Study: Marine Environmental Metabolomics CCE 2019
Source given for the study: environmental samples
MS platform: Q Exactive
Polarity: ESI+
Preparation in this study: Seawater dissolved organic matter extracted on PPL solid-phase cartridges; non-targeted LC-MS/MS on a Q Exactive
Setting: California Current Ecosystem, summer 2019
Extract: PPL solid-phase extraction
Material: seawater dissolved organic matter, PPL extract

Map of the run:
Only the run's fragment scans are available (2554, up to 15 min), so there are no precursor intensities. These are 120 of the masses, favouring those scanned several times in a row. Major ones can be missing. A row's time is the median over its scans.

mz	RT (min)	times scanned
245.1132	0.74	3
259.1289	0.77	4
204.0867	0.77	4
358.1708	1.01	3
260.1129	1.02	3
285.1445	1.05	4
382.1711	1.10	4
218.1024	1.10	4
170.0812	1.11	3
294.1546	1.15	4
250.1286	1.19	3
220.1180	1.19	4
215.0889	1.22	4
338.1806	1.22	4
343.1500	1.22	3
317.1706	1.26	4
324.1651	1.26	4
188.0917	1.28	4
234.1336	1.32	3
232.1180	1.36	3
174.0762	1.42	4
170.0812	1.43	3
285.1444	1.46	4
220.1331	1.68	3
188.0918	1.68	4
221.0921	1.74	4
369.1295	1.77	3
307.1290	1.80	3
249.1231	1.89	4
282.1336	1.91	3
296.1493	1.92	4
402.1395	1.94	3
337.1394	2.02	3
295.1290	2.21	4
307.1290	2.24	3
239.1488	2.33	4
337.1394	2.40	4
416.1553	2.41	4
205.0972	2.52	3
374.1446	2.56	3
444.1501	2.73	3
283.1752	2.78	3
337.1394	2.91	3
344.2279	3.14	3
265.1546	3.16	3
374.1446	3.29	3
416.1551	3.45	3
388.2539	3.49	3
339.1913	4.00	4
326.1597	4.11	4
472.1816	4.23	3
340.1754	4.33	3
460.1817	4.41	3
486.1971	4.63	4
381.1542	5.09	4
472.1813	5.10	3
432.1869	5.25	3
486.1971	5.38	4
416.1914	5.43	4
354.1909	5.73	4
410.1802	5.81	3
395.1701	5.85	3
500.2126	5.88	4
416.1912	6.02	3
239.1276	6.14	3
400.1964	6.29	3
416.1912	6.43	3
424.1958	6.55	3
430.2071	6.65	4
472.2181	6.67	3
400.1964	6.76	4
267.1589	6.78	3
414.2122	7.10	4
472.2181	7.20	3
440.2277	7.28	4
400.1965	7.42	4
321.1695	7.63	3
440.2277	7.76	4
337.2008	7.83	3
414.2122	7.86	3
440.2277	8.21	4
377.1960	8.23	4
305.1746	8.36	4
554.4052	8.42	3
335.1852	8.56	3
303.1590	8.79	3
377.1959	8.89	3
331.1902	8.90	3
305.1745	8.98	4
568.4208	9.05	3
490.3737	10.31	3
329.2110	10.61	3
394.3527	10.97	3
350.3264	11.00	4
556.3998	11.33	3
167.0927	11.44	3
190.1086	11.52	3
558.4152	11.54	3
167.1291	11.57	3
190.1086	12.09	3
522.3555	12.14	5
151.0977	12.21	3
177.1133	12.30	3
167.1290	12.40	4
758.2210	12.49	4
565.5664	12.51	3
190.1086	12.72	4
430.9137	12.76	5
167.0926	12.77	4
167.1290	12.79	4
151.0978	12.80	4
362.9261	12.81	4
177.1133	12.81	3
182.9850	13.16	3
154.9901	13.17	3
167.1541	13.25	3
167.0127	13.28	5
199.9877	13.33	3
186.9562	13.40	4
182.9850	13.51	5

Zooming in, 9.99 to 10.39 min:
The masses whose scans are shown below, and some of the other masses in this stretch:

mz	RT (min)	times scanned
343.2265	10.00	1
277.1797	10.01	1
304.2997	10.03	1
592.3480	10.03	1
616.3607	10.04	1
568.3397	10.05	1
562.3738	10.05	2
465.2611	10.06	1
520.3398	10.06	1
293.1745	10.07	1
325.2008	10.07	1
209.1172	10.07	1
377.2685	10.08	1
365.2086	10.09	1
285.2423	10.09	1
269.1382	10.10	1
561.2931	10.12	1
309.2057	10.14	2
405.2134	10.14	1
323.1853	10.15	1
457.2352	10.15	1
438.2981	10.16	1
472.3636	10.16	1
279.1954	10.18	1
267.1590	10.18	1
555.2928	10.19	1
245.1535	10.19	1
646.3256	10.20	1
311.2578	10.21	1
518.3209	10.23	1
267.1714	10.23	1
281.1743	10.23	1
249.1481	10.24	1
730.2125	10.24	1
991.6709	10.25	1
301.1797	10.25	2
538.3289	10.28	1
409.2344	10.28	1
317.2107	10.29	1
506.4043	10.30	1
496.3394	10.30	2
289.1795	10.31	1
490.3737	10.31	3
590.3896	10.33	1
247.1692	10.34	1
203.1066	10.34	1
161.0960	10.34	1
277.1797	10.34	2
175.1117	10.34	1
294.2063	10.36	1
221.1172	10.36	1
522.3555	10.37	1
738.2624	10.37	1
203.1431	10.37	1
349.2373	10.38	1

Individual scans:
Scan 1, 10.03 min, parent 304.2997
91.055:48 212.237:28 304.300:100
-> Assigned ions: 212.237 C14H30N+, 91.055 C7H7+. Benzododecinium, CCCCCCCCCCCC[N+](C)(C)Cc1ccccc1 or a close isomer (C21H38N, [M]+). Confidence 0.97.

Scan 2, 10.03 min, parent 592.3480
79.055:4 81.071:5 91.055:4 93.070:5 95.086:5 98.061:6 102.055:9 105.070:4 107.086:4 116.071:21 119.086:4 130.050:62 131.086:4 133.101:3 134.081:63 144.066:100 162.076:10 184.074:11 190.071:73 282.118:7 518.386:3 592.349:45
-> Best ion formula, uncertain: C32H50NO9+. This scan alone may not settle the call. Confidence 0.74.

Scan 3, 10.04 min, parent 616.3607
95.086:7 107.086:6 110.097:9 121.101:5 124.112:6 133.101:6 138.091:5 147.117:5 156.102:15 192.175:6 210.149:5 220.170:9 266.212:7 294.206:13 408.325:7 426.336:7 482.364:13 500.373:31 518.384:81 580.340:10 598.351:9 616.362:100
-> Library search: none. Formula: undetermined. Low-mass fragments fit 156.102 C8H14NO2+, 124.112 C8H14N+, 110.097 C7H12N+, 107.086 C8H11+, 95.086 C7H11+.

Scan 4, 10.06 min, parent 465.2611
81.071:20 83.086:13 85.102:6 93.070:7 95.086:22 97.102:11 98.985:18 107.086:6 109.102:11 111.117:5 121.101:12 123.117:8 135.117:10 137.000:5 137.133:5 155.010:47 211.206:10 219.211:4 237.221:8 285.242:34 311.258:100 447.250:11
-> Peaks explained: 285.242 C17H33O3+, 155.010 C3H8O5P+, 95.086 C7H11+. Best ion formula, uncertain: C22H42O8P+. Confidence 0.52.

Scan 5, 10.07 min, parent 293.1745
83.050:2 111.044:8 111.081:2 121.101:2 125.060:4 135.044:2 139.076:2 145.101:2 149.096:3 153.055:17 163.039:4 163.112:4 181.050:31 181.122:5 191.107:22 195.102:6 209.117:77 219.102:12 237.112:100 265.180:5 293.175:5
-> Fragments: 237.112 C13H17O4+, 219.102 C13H15O3+, 209.117 C12H17O3+, 191.107 C12H15O2+, 181.050 C9H9O4+, 153.055 C8H9O3+. Ion C17H25O4+, likely [M+H]+ of C17H24O4; structure open. Confidence 0.83.

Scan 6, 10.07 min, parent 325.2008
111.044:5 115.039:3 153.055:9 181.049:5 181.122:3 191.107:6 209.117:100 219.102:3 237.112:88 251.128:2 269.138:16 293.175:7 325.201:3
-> Peaks explained: 237.112 C13H17O4+, 209.117 C12H17O3+. Ion C18H29O5+, likely [M+H]+ of C18H28O5; structure open. Confidence 0.84.

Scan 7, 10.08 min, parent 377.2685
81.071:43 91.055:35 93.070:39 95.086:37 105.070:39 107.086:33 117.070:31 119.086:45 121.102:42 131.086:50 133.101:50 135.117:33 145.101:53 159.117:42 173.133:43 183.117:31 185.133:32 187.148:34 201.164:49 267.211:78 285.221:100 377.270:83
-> Composition C23H37O4+; not identified further. Confidence 0.99.

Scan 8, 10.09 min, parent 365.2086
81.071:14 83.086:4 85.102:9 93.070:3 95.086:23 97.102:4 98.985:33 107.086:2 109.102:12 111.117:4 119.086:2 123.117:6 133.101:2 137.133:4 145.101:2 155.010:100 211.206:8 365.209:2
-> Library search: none. Ranked ion formulas (unconfirmed): C17H34O6P+ 0.43; C22H30NaO3+ 0.14. Low-mass fragments fit 123.117 C9H15+, 109.102 C8H13+, 95.086 C7H11+, 85.102 C6H13+, 81.071 C6H9+.

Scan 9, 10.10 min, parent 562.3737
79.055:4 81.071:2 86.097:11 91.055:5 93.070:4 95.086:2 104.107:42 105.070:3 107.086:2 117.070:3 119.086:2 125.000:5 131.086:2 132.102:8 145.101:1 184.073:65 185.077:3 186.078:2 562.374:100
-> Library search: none. Formula: undetermined. Low-mass fragments fit 132.102 C6H14NO2+, 104.107 C5H14NO+, 91.055 C7H7+, 86.097 C5H12N+, 79.055 C6H7+. Commonly read as 104.107 (choline), though other structures fit.

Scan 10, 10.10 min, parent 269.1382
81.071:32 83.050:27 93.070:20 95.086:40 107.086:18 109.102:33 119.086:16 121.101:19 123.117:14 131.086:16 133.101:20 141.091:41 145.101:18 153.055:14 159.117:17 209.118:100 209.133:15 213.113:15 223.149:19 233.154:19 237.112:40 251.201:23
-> Peaks explained: 209.118 C12H17O3+, 141.091 C8H13O2+. Ion C14H21O5+, likely [M+H]+ of C14H20O5; structure open. Confidence 0.89.

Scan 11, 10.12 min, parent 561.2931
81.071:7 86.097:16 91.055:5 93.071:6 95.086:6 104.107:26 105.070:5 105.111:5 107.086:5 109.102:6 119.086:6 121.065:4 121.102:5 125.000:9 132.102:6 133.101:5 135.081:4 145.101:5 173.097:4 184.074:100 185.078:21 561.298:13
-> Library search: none. Ranked ion formulas (unconfirmed): C31H42N2NaO6+ 0.09. Low-mass fragments fit 119.086 C9H11+, 109.102 C8H13+, 104.107 C5H14NO+, 95.086 C7H11+, 86.097 C5H12N+. Commonly read as 104.107 (choline), though other structures fit.

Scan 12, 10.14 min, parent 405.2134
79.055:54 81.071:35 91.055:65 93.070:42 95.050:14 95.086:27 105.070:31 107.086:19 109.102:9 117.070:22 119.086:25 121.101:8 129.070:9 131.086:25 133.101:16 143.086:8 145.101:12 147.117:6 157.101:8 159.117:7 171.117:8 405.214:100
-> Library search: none. Ranked ion formulas (unconfirmed): C26H27F2N2+ 0.29; C20H29N4O5+ 0.22. Low-mass fragments fit 105.070 C8H9+, 93.070 C7H9+, 91.055 C7H7+, 81.071 C6H9+, 79.055 C6H7+. Commonly read as 91.055 (benzyl or tropylium), though other structures fit.

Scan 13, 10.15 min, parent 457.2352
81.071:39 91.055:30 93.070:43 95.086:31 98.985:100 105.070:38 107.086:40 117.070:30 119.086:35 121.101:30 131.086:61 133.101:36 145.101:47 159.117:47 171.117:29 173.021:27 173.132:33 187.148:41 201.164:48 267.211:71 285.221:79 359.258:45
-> Assigned ions: 267.211 C20H27+, 201.164 C15H21+, 131.086 C10H11+, 98.985 H4O4P+. Tentatively the lipid LPA 20:5 (C23H37O7P, [M+H]+). Confidence 0.51.

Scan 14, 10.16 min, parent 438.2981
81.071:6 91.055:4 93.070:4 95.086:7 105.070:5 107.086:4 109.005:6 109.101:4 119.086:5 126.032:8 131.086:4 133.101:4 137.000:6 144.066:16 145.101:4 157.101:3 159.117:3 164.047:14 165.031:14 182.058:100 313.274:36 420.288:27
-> Assigned product ions: 420.288 C21H43NO5P+, 182.058 C5H13NO4P+, 144.066 C6H10NO3+. Ion C21H45NO6P+, likely [M+H]+ of C21H44NO6P; structure open. Confidence 0.91.

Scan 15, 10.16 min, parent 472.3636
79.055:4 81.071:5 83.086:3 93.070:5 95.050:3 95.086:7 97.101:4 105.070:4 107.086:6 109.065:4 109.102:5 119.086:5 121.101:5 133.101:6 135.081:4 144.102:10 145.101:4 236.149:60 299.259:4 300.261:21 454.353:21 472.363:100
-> Assigned ions: 454.353 C26H48NO5+, 236.149 C10H22NO5+, 144.102 C7H14NO2+, 95.086 C7H11+. Fragments are those of a lyso-DGTS or lyso-DGTA betaine lipid. Mass fits LDGTS 16:1, C26H49NO6, as [M+H]+.

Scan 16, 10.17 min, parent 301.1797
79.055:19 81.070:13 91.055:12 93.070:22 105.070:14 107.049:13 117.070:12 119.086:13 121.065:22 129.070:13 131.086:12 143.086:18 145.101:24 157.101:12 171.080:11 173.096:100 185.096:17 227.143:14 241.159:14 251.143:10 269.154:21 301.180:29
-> Assigned product ions: 269.154 C18H21O2+, 173.096 C12H13O+, 143.086 C11H11+, 121.065 C8H9O+, 93.070 C7H9+, 79.055 C6H7+. Composition C19H25O3+; not identified further. Confidence 1.00.

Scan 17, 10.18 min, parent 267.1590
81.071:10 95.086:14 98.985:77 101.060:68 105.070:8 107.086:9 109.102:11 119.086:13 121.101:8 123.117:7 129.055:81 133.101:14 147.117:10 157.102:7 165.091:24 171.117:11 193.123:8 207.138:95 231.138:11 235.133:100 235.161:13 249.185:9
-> Assigned ions: 235.133 C14H19O3+, 207.138 C13H19O2+, 129.055 C6H9O3+. Ion C15H23O4+, likely [M+H]+ of C15H22O4; structure open. Confidence 0.90.

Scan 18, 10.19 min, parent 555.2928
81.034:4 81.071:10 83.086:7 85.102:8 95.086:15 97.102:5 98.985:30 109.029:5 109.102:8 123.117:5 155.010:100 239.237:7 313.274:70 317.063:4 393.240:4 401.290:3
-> Assigned product ions: 155.010 C3H8O5P+, 98.985 H4O4P+, 95.086 C7H11+. Likely the lipid LPI 16:0 (C25H49O12P, [M+H-H2O]+). Confidence 0.83.

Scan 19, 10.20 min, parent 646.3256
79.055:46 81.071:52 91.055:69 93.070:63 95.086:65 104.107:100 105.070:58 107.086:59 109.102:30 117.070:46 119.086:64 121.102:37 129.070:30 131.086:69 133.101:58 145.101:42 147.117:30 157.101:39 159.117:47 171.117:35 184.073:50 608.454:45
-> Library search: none. Formula: undetermined. Low-mass fragments fit 131.086 C10H11+, 119.086 C9H11+, 104.107 C5H14NO+, 95.086 C7H11+, 91.055 C7H7+. Commonly read as 104.107 (choline), 91.055 (benzyl or tropylium), though other structures fit.

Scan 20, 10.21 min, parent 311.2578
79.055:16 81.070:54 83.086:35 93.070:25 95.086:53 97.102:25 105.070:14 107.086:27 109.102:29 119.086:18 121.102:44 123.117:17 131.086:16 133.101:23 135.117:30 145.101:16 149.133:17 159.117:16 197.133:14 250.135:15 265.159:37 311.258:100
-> Assigned product ions: 121.102 C9H13+, 95.086 C7H11+, 83.086 C6H11+, 81.070 C6H9+. Composition C19H35O3+; not identified further. Confidence 0.99.

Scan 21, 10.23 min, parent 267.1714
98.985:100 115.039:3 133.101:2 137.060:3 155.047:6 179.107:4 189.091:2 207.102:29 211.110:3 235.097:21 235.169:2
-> Fragment formulas: 155.047 C4H12O4P+, 98.985 H4O4P+. Tentatively Tributyl phosphate, CCCCOP(=O)(OCCCC)OCCCC (C12H27O4P, [M+H]+). Confidence 0.63.
Structure candidates for C12H27O4P [M+H]+, most likely first:
  0.63 Tributyl phosphate, CCCCOP(=O)(OCCCC)OCCCC
  0.08 Triisobutyl phosphate, CC(C)COP(=O)(OCC(C)C)OCC(C)C
  0.29 none of these

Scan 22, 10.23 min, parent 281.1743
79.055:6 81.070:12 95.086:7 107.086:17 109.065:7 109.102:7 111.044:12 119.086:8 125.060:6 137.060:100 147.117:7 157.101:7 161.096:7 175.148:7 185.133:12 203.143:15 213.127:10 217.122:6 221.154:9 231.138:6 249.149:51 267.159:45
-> Peaks explained: 267.159 C15H23O4+, 249.149 C15H21O3+, 137.060 C8H9O2+, 107.086 C8H11+. Ion C16H25O4+, likely [M+H]+ of C16H24O4; structure open. Confidence 0.86.

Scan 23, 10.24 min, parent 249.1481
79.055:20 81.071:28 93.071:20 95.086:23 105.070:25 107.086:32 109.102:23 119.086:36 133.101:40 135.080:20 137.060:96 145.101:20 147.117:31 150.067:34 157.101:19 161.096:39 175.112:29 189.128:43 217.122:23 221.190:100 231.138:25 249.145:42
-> Fragments: 189.128 C13H17O+, 161.096 C11H13O+, 137.060 C8H9O2+. Composition C15H21O3+; not identified further. Confidence 1.00.

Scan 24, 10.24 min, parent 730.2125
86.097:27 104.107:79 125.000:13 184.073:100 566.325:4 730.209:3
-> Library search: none. Formula: undetermined. Low-mass fragments fit 104.107 C5H14NO+, 86.097 C5H12N+. Commonly read as 104.107 (choline), though other structures fit.

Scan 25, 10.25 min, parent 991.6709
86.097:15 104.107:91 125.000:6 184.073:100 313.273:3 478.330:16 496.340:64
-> Peaks explained: 478.330 C24H49NO6P+, 184.073 C5H15NO4P+, 125.000 C2H6O4P+, 104.107 C5H14NO+, 86.097 C5H12N+. Composition C48H101N2O14P2+; not identified further. Confidence 0.98. Likely class: Glycerophospholipids.

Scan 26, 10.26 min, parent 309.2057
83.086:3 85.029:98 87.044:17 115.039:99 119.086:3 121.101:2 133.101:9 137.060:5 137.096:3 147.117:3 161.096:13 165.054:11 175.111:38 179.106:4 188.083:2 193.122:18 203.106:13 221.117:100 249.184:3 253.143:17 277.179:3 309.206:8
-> Fragment formulas: 193.122 C12H17O2+, 175.111 C12H15O+, 161.096 C11H13O+, 115.039 C5H7O3+, 87.044 C4H7O2+, 85.029 C4H5O2+. Ion C18H29O4+, likely [M+H]+ of C18H28O4; structure open. Confidence 0.84.

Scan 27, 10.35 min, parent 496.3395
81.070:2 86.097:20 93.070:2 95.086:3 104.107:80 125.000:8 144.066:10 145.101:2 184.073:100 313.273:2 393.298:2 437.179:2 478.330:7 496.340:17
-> Assigned ions: 184.073 C5H15NO4P+, 104.107 C5H14NO+, 86.097 C5H12N+. Level 3: LPC 16:0 | C24H50NO7P | [M+H]+.

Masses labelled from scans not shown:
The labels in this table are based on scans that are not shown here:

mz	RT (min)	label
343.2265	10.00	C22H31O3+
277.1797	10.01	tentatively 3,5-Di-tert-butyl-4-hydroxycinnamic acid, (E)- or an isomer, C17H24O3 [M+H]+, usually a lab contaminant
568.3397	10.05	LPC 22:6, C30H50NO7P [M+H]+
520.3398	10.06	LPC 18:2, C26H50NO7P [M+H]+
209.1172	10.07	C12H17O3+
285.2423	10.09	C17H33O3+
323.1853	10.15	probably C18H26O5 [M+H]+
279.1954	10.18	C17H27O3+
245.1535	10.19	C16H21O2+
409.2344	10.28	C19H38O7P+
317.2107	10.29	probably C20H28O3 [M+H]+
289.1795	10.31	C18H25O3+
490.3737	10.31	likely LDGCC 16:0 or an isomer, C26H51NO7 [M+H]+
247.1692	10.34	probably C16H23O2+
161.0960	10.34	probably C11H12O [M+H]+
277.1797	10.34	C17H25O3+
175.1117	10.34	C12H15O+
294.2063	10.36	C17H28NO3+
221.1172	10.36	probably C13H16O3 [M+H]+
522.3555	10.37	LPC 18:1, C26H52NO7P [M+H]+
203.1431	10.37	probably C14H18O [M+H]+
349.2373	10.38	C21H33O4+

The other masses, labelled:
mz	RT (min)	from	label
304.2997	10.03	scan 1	Benzododecinium or an isomer, C21H38N [M]+, usually a lab contaminant
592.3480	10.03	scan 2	tentatively C32H50NO9+
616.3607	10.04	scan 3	unassigned
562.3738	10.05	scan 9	unassigned
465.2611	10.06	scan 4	tentatively C22H42O8P+
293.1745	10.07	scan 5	probably C17H24O4 [M+H]+
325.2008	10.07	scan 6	probably C18H28O5 [M+H]+
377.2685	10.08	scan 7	C23H37O4+
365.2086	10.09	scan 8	unassigned
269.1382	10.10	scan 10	probably C14H20O5 [M+H]+
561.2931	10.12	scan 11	unassigned
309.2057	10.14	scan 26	probably C18H28O4 [M+H]+
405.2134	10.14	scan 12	unassigned
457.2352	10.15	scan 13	tentatively LPA 20:5, C23H37O7P [M+H]+
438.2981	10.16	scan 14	probably C21H44NO6P [M+H]+
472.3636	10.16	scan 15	LDGTS 16:1, C26H49NO6 [M+H]+
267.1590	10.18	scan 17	probably C15H22O4 [M+H]+
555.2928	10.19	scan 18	likely LPI 16:0, C25H49O12P [M+H-H2O]+
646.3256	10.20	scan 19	unassigned
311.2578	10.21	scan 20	C19H35O3+
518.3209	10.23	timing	probably [M+Na]+ of the molecule that gives 496.3394 (LPC 16:0)
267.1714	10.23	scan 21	tentatively Tributyl phosphate, C12H27O4P [M+H]+, usually a lab contaminant
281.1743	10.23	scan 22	probably C16H24O4 [M+H]+
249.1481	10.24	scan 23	C15H21O3+
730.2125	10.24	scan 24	unassigned
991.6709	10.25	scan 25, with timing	probably [2M+H]+ of the molecule that gives 496.3394 (LPC 16:0)
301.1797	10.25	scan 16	C19H25O3+
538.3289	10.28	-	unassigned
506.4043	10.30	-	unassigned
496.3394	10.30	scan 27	LPC 16:0, C24H50NO7P [M+H]+
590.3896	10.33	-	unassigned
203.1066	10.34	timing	probably [M+H-H2O]+ of the molecule that gives 221.1172 (C13H16O3)
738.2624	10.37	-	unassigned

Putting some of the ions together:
- At 10.30 min, 3 masses probably come from one molecule, LPC 16:0 (C24H50NO7P): 496.3394 [M+H]+, 518.3209 [M+Na]+ and 991.6709 [2M+H]+.
- At 10.36 min, 2 masses probably come from one molecule, C13H16O3: 221.1172 [M+H]+ and 203.1066 [M+H-H2O]+.